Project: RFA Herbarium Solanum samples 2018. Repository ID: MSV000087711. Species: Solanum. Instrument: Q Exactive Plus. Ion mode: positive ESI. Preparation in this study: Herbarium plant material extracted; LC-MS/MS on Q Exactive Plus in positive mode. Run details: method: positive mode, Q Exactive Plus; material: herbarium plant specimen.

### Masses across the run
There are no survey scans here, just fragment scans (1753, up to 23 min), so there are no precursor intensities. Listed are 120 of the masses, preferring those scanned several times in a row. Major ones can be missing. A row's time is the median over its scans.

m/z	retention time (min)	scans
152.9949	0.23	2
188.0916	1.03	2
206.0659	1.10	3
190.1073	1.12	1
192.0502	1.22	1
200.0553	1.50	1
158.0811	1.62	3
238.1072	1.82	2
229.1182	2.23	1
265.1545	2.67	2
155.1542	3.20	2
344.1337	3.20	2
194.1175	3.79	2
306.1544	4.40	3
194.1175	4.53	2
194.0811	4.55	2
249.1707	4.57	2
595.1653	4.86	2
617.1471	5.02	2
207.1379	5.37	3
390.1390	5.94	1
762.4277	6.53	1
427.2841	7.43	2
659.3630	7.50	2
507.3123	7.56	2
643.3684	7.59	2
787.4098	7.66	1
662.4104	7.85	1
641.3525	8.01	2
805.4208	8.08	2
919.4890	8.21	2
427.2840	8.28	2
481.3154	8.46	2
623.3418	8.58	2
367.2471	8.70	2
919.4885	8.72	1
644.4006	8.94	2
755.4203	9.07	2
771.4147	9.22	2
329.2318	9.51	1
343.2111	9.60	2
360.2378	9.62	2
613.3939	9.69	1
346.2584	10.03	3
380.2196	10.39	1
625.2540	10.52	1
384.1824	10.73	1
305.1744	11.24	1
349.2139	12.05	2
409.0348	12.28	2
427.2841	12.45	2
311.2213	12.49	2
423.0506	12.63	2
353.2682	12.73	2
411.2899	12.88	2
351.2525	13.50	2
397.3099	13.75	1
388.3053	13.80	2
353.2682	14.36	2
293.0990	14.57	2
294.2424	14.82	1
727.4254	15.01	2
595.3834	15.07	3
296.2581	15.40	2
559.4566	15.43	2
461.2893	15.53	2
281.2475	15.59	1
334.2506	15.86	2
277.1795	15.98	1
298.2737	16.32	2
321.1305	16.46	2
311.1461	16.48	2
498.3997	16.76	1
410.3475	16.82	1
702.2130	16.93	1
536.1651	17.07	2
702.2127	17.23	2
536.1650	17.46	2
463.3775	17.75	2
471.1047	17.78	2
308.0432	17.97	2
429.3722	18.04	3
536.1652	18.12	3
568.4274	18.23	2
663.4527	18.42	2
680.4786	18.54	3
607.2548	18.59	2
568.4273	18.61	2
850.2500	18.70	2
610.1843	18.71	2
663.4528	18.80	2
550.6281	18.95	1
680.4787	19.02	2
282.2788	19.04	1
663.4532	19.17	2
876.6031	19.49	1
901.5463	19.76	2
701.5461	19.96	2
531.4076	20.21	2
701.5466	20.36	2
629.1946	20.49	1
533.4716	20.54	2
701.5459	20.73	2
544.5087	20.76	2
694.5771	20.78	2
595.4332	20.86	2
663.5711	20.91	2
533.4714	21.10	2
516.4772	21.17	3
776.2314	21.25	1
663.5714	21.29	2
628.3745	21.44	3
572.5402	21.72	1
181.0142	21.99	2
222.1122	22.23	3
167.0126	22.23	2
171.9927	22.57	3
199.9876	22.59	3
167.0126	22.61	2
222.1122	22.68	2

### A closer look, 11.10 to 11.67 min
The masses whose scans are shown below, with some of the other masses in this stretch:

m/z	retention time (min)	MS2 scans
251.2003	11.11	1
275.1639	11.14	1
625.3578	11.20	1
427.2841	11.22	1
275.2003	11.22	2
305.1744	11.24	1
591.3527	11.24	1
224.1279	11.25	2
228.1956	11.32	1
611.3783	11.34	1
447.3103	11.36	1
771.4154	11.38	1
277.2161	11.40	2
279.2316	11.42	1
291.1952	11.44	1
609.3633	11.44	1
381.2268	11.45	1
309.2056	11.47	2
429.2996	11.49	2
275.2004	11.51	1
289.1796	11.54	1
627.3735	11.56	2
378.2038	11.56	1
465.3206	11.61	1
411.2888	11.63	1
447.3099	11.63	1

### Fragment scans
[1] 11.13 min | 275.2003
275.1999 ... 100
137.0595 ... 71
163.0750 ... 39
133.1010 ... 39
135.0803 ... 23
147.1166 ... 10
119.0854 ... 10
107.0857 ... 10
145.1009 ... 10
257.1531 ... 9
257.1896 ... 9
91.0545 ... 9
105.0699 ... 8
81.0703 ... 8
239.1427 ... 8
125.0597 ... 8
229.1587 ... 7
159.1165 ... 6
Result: Ion formula C18H27O2+; adduct and structure open. Confidence 1.00.
Peak assignments: 275.1999 C18H27O2+ (precursor); 257.1896 C18H25O+ (H2O lost); 229.1587 C16H21O+ (C2H6O lost); 163.0750 C10H11O2+ (C8H16 lost); 159.1165 C12H15+ (C6H12O2 lost); 147.1166 C11H15+ (C7H12O2 lost); 145.1009 C11H13+ (C7H14O2 lost); 137.0595 C8H9O2+ (C10H18 lost); 135.0803 C9H11O+ (C9H16O lost); 133.1010 C10H13+ (C8H14O2 lost); 125.0597 C7H9O2+ (C11H18 lost); 119.0854 C9H11+ (C9H16O2 lost); 107.0857 C8H11+ (C10H16O2 lost); 105.0699 C8H9+ (C10H18O2 lost); 91.0545 C7H7+ (C11H20O2 lost); 81.0703 C6H9+ (C12H18O2 lost)

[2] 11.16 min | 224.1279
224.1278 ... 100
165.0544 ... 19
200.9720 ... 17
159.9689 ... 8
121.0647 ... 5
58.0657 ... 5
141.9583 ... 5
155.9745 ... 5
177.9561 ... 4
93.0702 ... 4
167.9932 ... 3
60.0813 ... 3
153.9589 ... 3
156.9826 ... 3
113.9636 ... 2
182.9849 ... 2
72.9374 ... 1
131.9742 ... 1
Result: Tentative composition C12H18NO3+.

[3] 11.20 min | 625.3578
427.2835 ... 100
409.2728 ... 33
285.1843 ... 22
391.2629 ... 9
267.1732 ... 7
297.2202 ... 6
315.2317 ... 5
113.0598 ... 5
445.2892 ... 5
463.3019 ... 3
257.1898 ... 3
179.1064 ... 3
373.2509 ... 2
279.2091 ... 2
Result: Ion formula C33H53O11+; adduct and structure open. Confidence 0.99. Likely class: Steroids and steroid derivatives.
Peak assignments: 427.2835 C27H39O4+ (C6H14O7 lost); 315.2317 C21H31O2+; 297.2202 C21H29O+; 285.1843 C19H25O2+; 267.1732 C19H23O+; 113.0598 C6H9O2+

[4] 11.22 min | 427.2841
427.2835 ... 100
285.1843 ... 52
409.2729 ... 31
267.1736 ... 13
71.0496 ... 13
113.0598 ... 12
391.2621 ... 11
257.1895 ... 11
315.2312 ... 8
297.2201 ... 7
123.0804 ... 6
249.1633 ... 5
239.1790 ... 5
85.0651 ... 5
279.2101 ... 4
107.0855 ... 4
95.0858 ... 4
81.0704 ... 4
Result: Ion formula C27H39O4+; adduct and structure open. Possibly formed in the source. Confidence 1.00.
Peak assignments: 427.2835 C27H39O4+ (precursor); 409.2729 C27H37O3+ (H2O lost); 391.2621 C27H35O2+ (2 H2O lost); 315.2312 C21H31O2+ (C6H8O2 lost); 297.2201 C21H29O+ (C6H10O3 lost); 285.1843 C19H25O2+ (C8H14O2 lost); 279.2101 C21H27+ (C6H12O4 lost); 267.1736 C19H23O+ (C8H16O3 lost); 257.1895 C18H25O+ (C9H14O3 lost); 249.1633 C19H21+ (C8H18O4 lost); 239.1790 C18H23+ (C9H16O4 lost); 123.0804 C8H11O+; 113.0598 C6H9O2+; 107.0855 C8H11+; 95.0858 C7H11+; 85.0651 C5H9O+; 81.0704 C6H9+; 71.0496 C4H7O+

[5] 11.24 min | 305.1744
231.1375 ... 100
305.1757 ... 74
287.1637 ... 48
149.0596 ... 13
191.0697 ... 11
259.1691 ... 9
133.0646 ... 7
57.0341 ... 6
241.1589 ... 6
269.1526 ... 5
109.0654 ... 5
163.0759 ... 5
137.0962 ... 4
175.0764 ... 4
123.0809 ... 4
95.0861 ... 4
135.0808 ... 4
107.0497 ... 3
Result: Ion formula C18H25O4+; adduct and structure open. Confidence 1.00.
Peak assignments: 305.1757 C18H25O4+ (precursor); 287.1637 C18H23O3+ (H2O lost); 269.1526 C18H21O2+ (2 H2O lost); 259.1691 C17H23O2+ (CH2O2 lost); 241.1589 C17H21O+ (CH2O2 + H2O lost); 231.1375 C15H19O2+ (C3H6O2 lost); 191.0697 C11H11O3+ (C7H14O lost); 163.0759 C10H11O2+ (C8H14O2 lost); 149.0596 C9H9O2+ (C9H16O2 lost); 137.0962 C9H13O+ (C9H12O3 lost); 133.0646 C9H9O+ (C9H16O3 lost); 109.0654 C7H9O+ (C11H16O3 lost); 57.0341 C3H5O+

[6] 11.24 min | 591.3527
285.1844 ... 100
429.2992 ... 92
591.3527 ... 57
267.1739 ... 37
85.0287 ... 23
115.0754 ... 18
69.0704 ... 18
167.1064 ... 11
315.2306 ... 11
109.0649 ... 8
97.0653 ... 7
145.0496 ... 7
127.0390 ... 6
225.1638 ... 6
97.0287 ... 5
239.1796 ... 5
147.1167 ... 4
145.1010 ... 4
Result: Likely formula C33H50O9 ([M+H]+, ion C33H51O9+). Confidence 0.86. Likely class: Steroids and steroid derivatives.
Peak assignments: 591.3527 C33H51O9+ (precursor); 429.2992 C27H41O4+ (C6H10O5 lost); 315.2306 C21H31O2+; 285.1844 C19H25O2+; 267.1739 C19H23O+; 239.1796 C18H23+; 225.1638 C17H21+; 167.1064 C10H15O2+; 147.1167 C11H15+; 145.0496 C6H9O4+; 127.0390 C6H7O3+; 115.0754 C6H11O2+; 109.0649 C7H9O+; 97.0653 C6H9O+; 97.0287 C5H5O2+; 85.0287 C4H5O2+; 69.0704 C5H9+

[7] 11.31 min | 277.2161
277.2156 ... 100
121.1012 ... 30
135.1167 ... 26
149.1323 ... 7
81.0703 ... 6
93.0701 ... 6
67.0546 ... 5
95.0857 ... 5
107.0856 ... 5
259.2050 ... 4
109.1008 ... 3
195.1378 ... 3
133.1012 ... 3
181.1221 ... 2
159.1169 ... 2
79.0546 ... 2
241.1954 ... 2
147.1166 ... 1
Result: Ion formula C18H29O2+; adduct and structure open. Confidence 1.00. Likely class: Fatty Acyls.
Peak assignments: 277.2156 C18H29O2+ (precursor); 259.2050 C18H27O+ (H2O lost); 241.1954 C18H25+ (2 H2O lost); 195.1378 C12H19O2+ (C6H10 lost); 181.1221 C11H17O2+ (C7H12 lost); 159.1169 C12H15+ (C6H14O2 lost); 149.1323 C11H17+ (C7H12O2 lost); 147.1166 C11H15+ (C7H14O2 lost); 135.1167 C10H15+ (C8H14O2 lost); 133.1012 C10H13+ (C8H16O2 lost); 121.1012 C9H13+ (C9H16O2 lost); 109.1008 C8H13+ (C10H16O2 lost); 107.0856 C8H11+ (C10H18O2 lost); 95.0857 C7H11+ (C11H18O2 lost); 93.0701 C7H9+ (C11H20O2 lost); 81.0703 C6H9+ (C12H20O2 lost); 79.0546 C6H7+ (C12H22O2 lost); 67.0546 C5H7+

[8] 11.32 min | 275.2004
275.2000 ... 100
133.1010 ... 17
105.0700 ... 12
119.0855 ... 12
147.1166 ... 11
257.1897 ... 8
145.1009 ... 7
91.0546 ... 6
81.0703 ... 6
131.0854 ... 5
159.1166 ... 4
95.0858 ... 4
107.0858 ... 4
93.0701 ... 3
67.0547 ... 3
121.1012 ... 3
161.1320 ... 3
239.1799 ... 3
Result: Ion formula C18H27O2+; adduct and structure open. Confidence 1.00.
Peak assignments: 275.2000 C18H27O2+ (precursor); 257.1897 C18H25O+ (H2O lost); 239.1799 C18H23+ (2 H2O lost); 161.1320 C12H17+ (C6H10O2 lost); 159.1166 C12H15+ (C6H12O2 lost); 147.1166 C11H15+ (C7H12O2 lost); 145.1009 C11H13+ (C7H14O2 lost); 133.1010 C10H13+ (C8H14O2 lost); 131.0854 C10H11+ (C8H16O2 lost); 121.1012 C9H13+ (C9H14O2 lost); 119.0855 C9H11+ (C9H16O2 lost); 107.0858 C8H11+ (C10H16O2 lost); 105.0700 C8H9+ (C10H18O2 lost); 95.0858 C7H11+ (C11H16O2 lost); 93.0701 C7H9+ (C11H18O2 lost); 91.0546 C7H7+ (C11H20O2 lost); 81.0703 C6H9+ (C12H18O2 lost); 67.0547 C5H7+

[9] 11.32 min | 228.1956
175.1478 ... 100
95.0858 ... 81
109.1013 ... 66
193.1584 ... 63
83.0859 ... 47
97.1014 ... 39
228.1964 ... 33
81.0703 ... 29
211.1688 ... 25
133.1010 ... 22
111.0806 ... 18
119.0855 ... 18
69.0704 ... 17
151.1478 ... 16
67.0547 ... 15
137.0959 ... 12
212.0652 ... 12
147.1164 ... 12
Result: Ion formula C13H26NO2+; adduct and structure open. Confidence 1.00.
Peak assignments: 228.1964 C13H26NO2+ (precursor); 211.1688 C13H23O2+ (NH3 lost); 193.1584 C13H21O+ (H2O + NH3 lost); 175.1478 C13H19+ (2 H2O + NH3 lost); 151.1478 C11H19+ (C2H7NO2 lost); 147.1164 C11H15+; 133.1010 C10H13+; 119.0855 C9H11+; 111.0806 C7H11O+ (C6H15NO lost); 109.1013 C8H13+ (C5H13NO2 lost); 97.1014 C7H13+ (C6H13NO2 lost); 95.0858 C7H11+ (C6H15NO2 lost); 83.0859 C6H11+ (C7H15NO2 lost); 81.0703 C6H9+ (C7H17NO2 lost); 69.0704 C5H9+ (C8H17NO2 lost); 67.0547 C5H7+ (C8H19NO2 lost)

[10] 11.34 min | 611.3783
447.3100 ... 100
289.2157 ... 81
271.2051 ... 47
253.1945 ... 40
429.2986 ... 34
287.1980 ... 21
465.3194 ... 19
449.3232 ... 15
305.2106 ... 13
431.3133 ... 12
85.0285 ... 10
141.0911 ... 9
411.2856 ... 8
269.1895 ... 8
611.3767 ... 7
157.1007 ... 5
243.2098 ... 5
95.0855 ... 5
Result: Ion formula C33H55O10+; adduct and structure open. Confidence 0.99.
Peak assignments: 611.3767 C33H55O10+ (precursor); 465.3194 C27H45O6+ (C6H10O4 lost); 447.3100 C27H43O5+ (C6H12O5 lost); 429.2986 C27H41O4+ (C6H14O6 lost); 305.2106 C19H29O3+; 289.2157 C19H29O2+; 271.2051 C19H27O+; 269.1895 C19H25O+; 253.1945 C19H25+; 243.2098 C18H27+; 157.1007 C12H13+; 141.0911 C8H13O2+; 95.0855 C7H11+; 85.0285 C4H5O2+
Candidates for C33H54O10 [M+H]+, with the chance of each: CC1OC(OC2CC(O)C(O)C3CCC4C5CC6OC7(CCC(CO)CO7)C(C)C6C5(C)CCC4C23C)C(O)C(O)C1O (in silico) (0.04); CC1COC2(OC3CC4C5CC(OC6OC(C)C(O)C(O)C6O)C6CC(O)CCC6(C)C5CCC4(C)C3C2C)C(O)C1O (in silico) (0.04); CC1OC(OC2CC3C(CCC4(C)C3CC3OC5(OCC(CO)CC5O)C(C)C34)C3(C)CCC(O)CC23)C(O)C(O)C1O (in silico) (0.04); none of these (0.88)

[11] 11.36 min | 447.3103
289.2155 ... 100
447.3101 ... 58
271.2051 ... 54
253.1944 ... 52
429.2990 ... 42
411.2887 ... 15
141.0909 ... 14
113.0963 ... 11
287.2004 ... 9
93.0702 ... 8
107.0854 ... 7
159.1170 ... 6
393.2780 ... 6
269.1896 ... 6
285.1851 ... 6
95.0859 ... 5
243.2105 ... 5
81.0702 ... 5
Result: Ion formula C27H43O5+; adduct and structure open. Confidence 1.00.
Peak assignments: 447.3101 C27H43O5+ (precursor); 429.2990 C27H41O4+ (H2O lost); 411.2887 C27H39O3+ (2 H2O lost); 393.2780 C27H37O2+ (3 H2O lost); 289.2155 C19H29O2+ (C8H14O3 lost); 287.2004 C19H27O2+ (C8H16O3 lost); 285.1851 C19H25O2+ (C8H18O3 lost); 271.2051 C19H27O+ (C8H16O4 lost); 269.1896 C19H25O+ (C8H18O4 lost); 253.1944 C19H25+ (C8H18O5 lost); 243.2105 C18H27+; 159.1170 C12H15+; 141.0909 C8H13O2+; 113.0963 C7H13O+; 107.0854 C8H11+; 95.0859 C7H11+; 93.0702 C7H9+; 81.0702 C6H9+

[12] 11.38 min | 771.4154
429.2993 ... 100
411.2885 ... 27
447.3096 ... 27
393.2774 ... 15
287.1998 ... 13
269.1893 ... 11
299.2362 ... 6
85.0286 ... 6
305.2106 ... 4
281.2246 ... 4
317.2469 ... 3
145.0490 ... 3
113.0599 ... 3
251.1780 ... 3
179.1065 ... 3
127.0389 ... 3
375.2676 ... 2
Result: Ion formula C39H63O15+; adduct and structure open. Confidence 1.00.
Peak assignments: 447.3096 C27H43O5+; 429.2993 C27H41O4+; 411.2885 C27H39O3+; 393.2774 C27H37O2+; 305.2106 C19H29O3+; 299.2362 C21H31O+; 287.1998 C19H27O2+; 269.1893 C19H25O+; 85.0286 C4H5O2+

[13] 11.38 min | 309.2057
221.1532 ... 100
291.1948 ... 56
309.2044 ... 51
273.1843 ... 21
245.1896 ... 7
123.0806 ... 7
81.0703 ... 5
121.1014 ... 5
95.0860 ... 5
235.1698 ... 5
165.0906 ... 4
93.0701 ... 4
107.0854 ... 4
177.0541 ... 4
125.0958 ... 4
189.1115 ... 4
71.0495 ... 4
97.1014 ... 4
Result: Level 3: related to the [M+H]+ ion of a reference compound, CC(C(=O)O)=C1CCC2(C)CCC(O)C(C)C2C1=O, with +C3H6 (+42.0470 Da). So [M+H]+ of C18H28O4. Treat the relationship as a lead only.
Peak assignments: 309.2044 C18H29O4+ (precursor); 291.1948 C18H27O3+ (H2O lost); 273.1843 C18H25O2+ (2 H2O lost); 245.1896 C17H25O+ (CH2O2 + H2O lost); 221.1532 C14H21O2+ (C4H8O2 lost); 125.0958 C8H13O+ (C10H16O3 lost); 123.0806 C8H11O+ (C10H18O3 lost); 121.1014 C9H13+ (C9H16O4 lost); 107.0854 C8H11+; 95.0860 C7H11+; 93.0701 C7H9+; 81.0703 C6H9+

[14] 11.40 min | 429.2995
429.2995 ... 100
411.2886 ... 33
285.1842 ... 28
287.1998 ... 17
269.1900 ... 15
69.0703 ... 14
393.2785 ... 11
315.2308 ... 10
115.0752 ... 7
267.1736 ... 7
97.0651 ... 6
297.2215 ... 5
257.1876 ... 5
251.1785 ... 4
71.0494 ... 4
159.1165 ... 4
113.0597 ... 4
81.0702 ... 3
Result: Ion formula C27H41O4+; adduct and structure open. Confidence 1.00.
Peak assignments: 429.2995 C27H41O4+ (precursor); 411.2886 C27H39O3+ (H2O lost); 393.2785 C27H37O2+ (2 H2O lost); 315.2308 C21H31O2+ (C6H10O2 lost); 297.2215 C21H29O+ (C6H12O3 lost); 287.1998 C19H27O2+ (C8H14O2 lost); 285.1842 C19H25O2+ (C8H16O2 lost); 269.1900 C19H25O+ (C8H16O3 lost); 267.1736 C19H23O+ (C8H18O3 lost); 251.1785 C19H23+ (C8H18O4 lost); 159.1165 C12H15+; 115.0752 C6H11O2+; 113.0597 C6H9O2+; 97.0651 C6H9O+; 81.0702 C6H9+; 71.0494 C4H7O+; 69.0703 C5H9+

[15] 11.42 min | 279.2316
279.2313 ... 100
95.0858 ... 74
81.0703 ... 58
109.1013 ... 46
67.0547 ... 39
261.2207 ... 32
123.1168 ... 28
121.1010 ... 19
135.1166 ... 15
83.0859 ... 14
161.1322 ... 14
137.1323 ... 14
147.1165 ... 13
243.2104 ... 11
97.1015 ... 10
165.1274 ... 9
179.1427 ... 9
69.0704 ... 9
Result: Ion formula C18H31O2+; adduct and structure open. Confidence 1.00.
Peak assignments: 279.2313 C18H31O2+ (precursor); 261.2207 C18H29O+ (H2O lost); 243.2104 C18H27+ (2 H2O lost); 179.1427 C12H19O+ (C6H12O lost); 165.1274 C11H17O+ (C7H14O lost); 161.1322 C12H17+ (C6H14O2 lost); 147.1165 C11H15+ (C7H16O2 lost); 137.1323 C10H17+ (C8H14O2 lost); 135.1166 C10H15+ (C8H16O2 lost); 123.1168 C9H15+ (C9H16O2 lost); 121.1010 C9H13+ (C9H18O2 lost); 109.1013 C8H13+ (C10H18O2 lost); 97.1015 C7H13+ (C11H18O2 lost); 95.0858 C7H11+ (C11H20O2 lost); 83.0859 C6H11+ (C12H20O2 lost); 81.0703 C6H9+ (C12H22O2 lost); 69.0704 C5H9+; 67.0547 C5H7+

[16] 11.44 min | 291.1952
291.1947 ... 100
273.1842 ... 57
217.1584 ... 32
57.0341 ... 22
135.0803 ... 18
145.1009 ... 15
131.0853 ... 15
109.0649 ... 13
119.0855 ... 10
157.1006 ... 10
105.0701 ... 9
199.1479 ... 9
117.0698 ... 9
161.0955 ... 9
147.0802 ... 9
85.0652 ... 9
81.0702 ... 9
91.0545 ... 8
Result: Ion formula C18H27O3+; adduct and structure open. Confidence 1.00.
Peak assignments: 291.1947 C18H27O3+ (precursor); 273.1842 C18H25O2+ (H2O lost); 217.1584 C15H21O+ (C3H6O2 lost); 199.1479 C15H19+ (C3H8O3 lost); 161.0955 C11H13O+ (C7H14O2 lost); 157.1006 C12H13+ (C6H14O3 lost); 147.0802 C10H11O+ (C8H16O2 lost); 145.1009 C11H13+ (C7H14O3 lost); 135.0803 C9H11O+ (C9H16O2 lost); 131.0853 C10H11+ (C8H16O3 lost); 119.0855 C9H11+ (C9H16O3 lost); 117.0698 C9H9+ (C9H18O3 lost); 109.0649 C7H9O+ (C11H18O2 lost); 105.0701 C8H9+ (C10H18O3 lost); 91.0545 C7H7+; 85.0652 C5H9O+; 81.0702 C6H9+; 57.0341 C3H5O+

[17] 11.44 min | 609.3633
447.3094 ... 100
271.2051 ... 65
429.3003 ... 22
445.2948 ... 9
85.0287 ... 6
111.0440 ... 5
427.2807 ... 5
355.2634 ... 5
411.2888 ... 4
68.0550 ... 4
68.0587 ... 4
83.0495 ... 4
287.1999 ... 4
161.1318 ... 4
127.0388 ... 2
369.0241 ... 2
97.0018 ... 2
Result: Likely formula C33H52O10 ([M+H]+, ion C33H53O10+). Confidence 0.77.
Peak assignments: 447.3094 C27H43O5+ (C6H10O5 lost); 445.2948 C27H41O5+ (C6H12O5 lost); 429.3003 C27H41O4+ (C6H12O6 lost); 411.2888 C27H39O3+ (C6H14O7 lost); 355.2634 C24H35O2+; 271.2051 C19H27O+; 111.0440 C6H7O2+; 85.0287 C4H5O2+

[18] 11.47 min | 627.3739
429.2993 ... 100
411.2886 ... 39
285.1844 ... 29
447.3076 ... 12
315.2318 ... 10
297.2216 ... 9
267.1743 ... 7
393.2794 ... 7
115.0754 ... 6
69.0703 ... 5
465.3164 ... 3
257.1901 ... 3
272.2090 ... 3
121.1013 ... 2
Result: Likely formula C33H54O11 ([M+H]+, ion C33H55O11+). Confidence 0.89. Likely class: Steroids and steroid derivatives.
Peak assignments: 429.2993 C27H41O4+ (C6H14O7 lost); 315.2318 C21H31O2+; 297.2216 C21H29O+; 285.1844 C19H25O2+; 267.1743 C19H23O+; 115.0754 C6H11O2+; 69.0703 C5H9+

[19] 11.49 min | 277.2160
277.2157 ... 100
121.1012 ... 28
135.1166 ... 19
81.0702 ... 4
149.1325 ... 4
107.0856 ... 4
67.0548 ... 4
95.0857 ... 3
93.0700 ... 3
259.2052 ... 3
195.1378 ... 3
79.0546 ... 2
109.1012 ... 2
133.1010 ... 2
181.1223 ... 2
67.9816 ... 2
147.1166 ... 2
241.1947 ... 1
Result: Ion formula C18H29O2+; adduct and structure open. Confidence 1.00.
Peak assignments: 277.2157 C18H29O2+ (precursor); 259.2052 C18H27O+ (H2O lost); 241.1947 C18H25+ (2 H2O lost); 195.1378 C12H19O2+ (C6H10 lost); 181.1223 C11H17O2+ (C7H12 lost); 149.1325 C11H17+ (C7H12O2 lost); 147.1166 C11H15+ (C7H14O2 lost); 135.1166 C10H15+ (C8H14O2 lost); 133.1010 C10H13+ (C8H16O2 lost); 121.1012 C9H13+ (C9H16O2 lost); 109.1012 C8H13+ (C10H16O2 lost); 107.0856 C8H11+ (C10H18O2 lost); 95.0857 C7H11+ (C11H18O2 lost); 93.0700 C7H9+ (C11H20O2 lost); 81.0702 C6H9+ (C12H20O2 lost); 79.0546 C6H7+ (C12H22O2 lost); 67.0548 C5H7+

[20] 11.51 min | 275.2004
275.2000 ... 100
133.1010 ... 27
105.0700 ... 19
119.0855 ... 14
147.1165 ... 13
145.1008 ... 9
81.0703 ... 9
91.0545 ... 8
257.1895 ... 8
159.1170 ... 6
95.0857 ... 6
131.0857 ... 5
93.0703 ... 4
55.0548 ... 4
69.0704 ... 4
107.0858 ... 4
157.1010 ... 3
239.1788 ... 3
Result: Ion formula C18H27O2+; adduct and structure open. Confidence 1.00.
Peak assignments: 275.2000 C18H27O2+ (precursor); 257.1895 C18H25O+ (H2O lost); 239.1788 C18H23+ (2 H2O lost); 159.1170 C12H15+ (C6H12O2 lost); 157.1010 C12H13+ (C6H14O2 lost); 147.1165 C11H15+ (C7H12O2 lost); 145.1008 C11H13+ (C7H14O2 lost); 133.1010 C10H13+ (C8H14O2 lost); 131.0857 C10H11+ (C8H16O2 lost); 119.0855 C9H11+ (C9H16O2 lost); 107.0858 C8H11+ (C10H16O2 lost); 105.0700 C8H9+ (C10H18O2 lost); 95.0857 C7H11+ (C11H16O2 lost); 93.0703 C7H9+ (C11H18O2 lost); 91.0545 C7H7+ (C11H20O2 lost); 81.0703 C6H9+ (C12H18O2 lost); 69.0704 C5H9+; 55.0548 C4H7+

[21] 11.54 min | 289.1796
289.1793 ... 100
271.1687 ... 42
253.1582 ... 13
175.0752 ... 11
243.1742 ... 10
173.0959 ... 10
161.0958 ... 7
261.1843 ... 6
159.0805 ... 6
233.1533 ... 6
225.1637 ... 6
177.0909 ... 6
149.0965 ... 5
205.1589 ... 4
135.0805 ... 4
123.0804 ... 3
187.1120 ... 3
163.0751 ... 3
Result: Ion formula C18H25O3+; adduct and structure open. Confidence 1.00.
Peak assignments: 289.1793 C18H25O3+ (precursor); 271.1687 C18H23O2+ (H2O lost); 261.1843 C17H25O2+ (CO lost); 253.1582 C18H21O+ (2 H2O lost); 243.1742 C17H23O+ (CH2O2 lost); 233.1533 C15H21O2+ (C3H4O lost); 225.1637 C17H21+ (CH2O2 + H2O lost); 205.1589 C14H21O+ (C4H4O2 lost); 187.1120 C13H15O+ (C5H10O2 lost); 177.0909 C11H13O2+ (C7H12O lost); 175.0752 C11H11O2+ (C7H14O lost); 173.0959 C12H13O+ (C6H12O2 lost); 163.0751 C10H11O2+ (C8H14O lost); 161.0958 C11H13O+ (C7H12O2 lost); 159.0805 C11H11O+ (C7H14O2 lost); 149.0965 C10H13O+ (C8H12O2 lost); 135.0805 C9H11O+ (C9H14O2 lost); 123.0804 C8H11O+ (C10H14O2 lost)
Candidates, with the chance of each: CC12CCC3C(CCC4=CC(=O)C5OC5C43)C1CCC2O as [M+H]+ (0.07); CC12CCC3C(CCC45OC4C(=O)C=CC35)C1CCC2O as [M+H]+ (0.06); CC1=CC2(O)C(=CC1=O)C13CCCC(C)(C)C1CC2OC3 as [M+H]+ (0.05); CCC1C=CC(=O)C1C=CC(O)CC=CCCCCC(=O)O as [M+H-H2O]+ (0.03); none of these (0.79)

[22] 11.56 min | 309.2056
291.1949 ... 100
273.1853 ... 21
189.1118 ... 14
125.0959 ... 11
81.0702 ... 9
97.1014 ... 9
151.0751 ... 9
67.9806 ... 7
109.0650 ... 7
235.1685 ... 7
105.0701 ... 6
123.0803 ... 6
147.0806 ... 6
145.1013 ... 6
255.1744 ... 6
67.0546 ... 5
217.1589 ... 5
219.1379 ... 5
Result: Ion formula C18H29O4+; adduct and structure open. Confidence 1.00.
Peak assignments: 291.1949 C18H27O3+ (H2O lost); 273.1853 C18H25O2+ (2 H2O lost); 255.1744 C18H23O+ (3 H2O lost); 235.1685 C15H23O2+ (C3H6O2 lost); 219.1379 C14H19O2+ (C4H10O2 lost); 217.1589 C15H21O+ (C3H8O3 lost); 189.1118 C9H17O4+ (C9H12 lost); 151.0751 C9H11O2+ (C9H18O2 lost); 147.0806 C10H11O+ (C8H18O3 lost); 145.1013 C11H13+ (C7H16O4 lost); 125.0959 C8H13O+ (C10H16O3 lost); 123.0803 C8H11O+ (C10H18O3 lost); 109.0650 C7H9O+; 105.0701 C8H9+; 97.1014 C7H13+; 81.0702 C6H9+; 67.0546 C5H7+

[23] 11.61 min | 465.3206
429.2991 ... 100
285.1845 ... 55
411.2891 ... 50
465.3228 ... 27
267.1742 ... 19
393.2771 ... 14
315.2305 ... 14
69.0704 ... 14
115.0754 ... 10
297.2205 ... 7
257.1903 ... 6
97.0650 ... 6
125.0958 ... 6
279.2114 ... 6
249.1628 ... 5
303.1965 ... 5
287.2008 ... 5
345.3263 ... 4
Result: Likely formula C27H44O6 ([M+H]+, ion C27H45O6+). Confidence 0.74. Likely class: Steroids and steroid derivatives.
Peak assignments: 465.3228 C27H45O6+ (precursor); 429.2991 C27H41O4+ (2 H2O lost); 411.2891 C27H39O3+ (3 H2O lost); 287.2008 C19H27O2+ (C8H18O4 lost); 257.1903 C18H25O+; 249.1628 C19H21+; 125.0958 C8H13O+; 115.0754 C6H11O2+; 97.0650 C6H9O+; 69.0704 C5H9+
Candidates for C27H44O6 [M+H]+, with the chance of each: CC(C(O)CCC(C)(O)CO)C1CCC2(O)C3=CC(=O)C4CC(O)CCC4(C)C3CCC12C (in silico) (0.05); Alliogenin, CC1CCC2(OC1)OC1CC3C4CC(O)C5(O)CC(O)C(O)CC5(C)C4CCC3(C)C1C2C (0.05); none of these (0.90)

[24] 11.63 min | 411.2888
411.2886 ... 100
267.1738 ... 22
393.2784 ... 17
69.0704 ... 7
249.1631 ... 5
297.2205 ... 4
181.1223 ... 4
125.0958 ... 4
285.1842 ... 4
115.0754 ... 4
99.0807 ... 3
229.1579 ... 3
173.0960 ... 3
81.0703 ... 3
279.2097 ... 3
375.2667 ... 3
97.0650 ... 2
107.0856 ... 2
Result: Ion formula C27H39O3+; adduct and structure open. Confidence 1.00.
Peak assignments: 411.2886 C27H39O3+ (precursor); 393.2784 C27H37O2+ (H2O lost); 297.2205 C21H29O+ (C6H10O2 lost); 285.1842 C19H25O2+ (C8H14O lost); 279.2097 C21H27+ (C6H12O3 lost); 267.1738 C19H23O+ (C8H16O2 lost); 249.1631 C19H21+ (C8H18O3 lost); 229.1579 C16H21O+ (C11H18O2 lost); 181.1223 C11H17O2+; 173.0960 C12H13O+; 125.0958 C8H13O+; 115.0754 C6H11O2+; 107.0856 C8H11+; 99.0807 C6H11O+; 97.0650 C6H9O+; 81.0703 C6H9+; 69.0704 C5H9+

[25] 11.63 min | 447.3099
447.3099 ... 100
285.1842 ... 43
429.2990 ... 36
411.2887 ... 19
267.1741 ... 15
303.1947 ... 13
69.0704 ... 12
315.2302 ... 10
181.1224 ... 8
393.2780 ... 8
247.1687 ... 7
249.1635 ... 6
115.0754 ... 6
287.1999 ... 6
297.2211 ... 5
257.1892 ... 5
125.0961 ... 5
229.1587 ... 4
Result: Ion formula C27H43O5+; adduct and structure open. Confidence 1.00.
Peak assignments: 447.3099 C27H43O5+ (precursor); 429.2990 C27H41O4+ (H2O lost); 411.2887 C27H39O3+ (2 H2O lost); 393.2780 C27H37O2+ (3 H2O lost); 303.1947 C19H27O3+ (C8H16O2 lost); 297.2211 C21H29O+ (C6H14O4 lost); 287.1999 C19H27O2+ (C8H16O3 lost); 285.1842 C19H25O2+ (C8H18O3 lost); 257.1892 C18H25O+ (C9H18O4 lost); 247.1687 C16H23O2+; 229.1587 C16H21O+; 181.1224 C11H17O2+; 125.0961 C8H13O+; 115.0754 C6H11O2+; 69.0704 C5H9+

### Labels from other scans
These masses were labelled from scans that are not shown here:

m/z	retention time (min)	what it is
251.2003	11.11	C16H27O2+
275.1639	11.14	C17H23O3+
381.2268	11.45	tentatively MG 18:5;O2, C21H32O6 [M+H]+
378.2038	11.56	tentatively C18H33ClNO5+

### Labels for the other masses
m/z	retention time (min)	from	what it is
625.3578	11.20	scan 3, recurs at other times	C33H53O11+ (perhaps background, or a peak's tail)
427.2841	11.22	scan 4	C27H39O4+
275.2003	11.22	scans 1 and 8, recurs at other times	C18H27O2+ (perhaps background, or a peak's tail)
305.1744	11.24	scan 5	C18H25O4+
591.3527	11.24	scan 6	probably C33H50O9 [M+H]+
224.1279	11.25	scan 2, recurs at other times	tentatively C12H18NO3+ (perhaps background, or a peak's tail)
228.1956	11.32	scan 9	C13H26NO2+
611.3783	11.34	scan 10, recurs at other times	C33H55O10+ (perhaps background, or a peak's tail)
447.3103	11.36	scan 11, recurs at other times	C27H43O5+ (perhaps background, or a peak's tail)
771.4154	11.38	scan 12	C39H63O15+
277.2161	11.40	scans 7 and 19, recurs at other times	C18H29O2+ (perhaps background, or a peak's tail)
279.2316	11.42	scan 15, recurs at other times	C18H31O2+ (perhaps background, or a peak's tail)
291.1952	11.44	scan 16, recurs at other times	C18H27O3+ (perhaps background, or a peak's tail)
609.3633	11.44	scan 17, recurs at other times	probably C33H52O10 [M+H]+ (perhaps background, or a peak's tail)
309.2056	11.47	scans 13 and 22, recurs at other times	probably C18H28O4 [M+H]+ (perhaps background, or a peak's tail)
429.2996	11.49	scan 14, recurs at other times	C27H41O4+ (perhaps background, or a peak's tail)
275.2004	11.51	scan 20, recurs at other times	C18H27O2+ (perhaps background, or a peak's tail)
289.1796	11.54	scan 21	C18H25O3+
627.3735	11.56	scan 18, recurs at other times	probably C33H54O11 [M+H]+ (perhaps background, or a peak's tail)
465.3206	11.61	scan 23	probably C27H44O6 [M+H]+
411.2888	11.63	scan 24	C27H39O3+
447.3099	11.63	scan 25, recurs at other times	C27H43O5+ (perhaps background, or a peak's tail)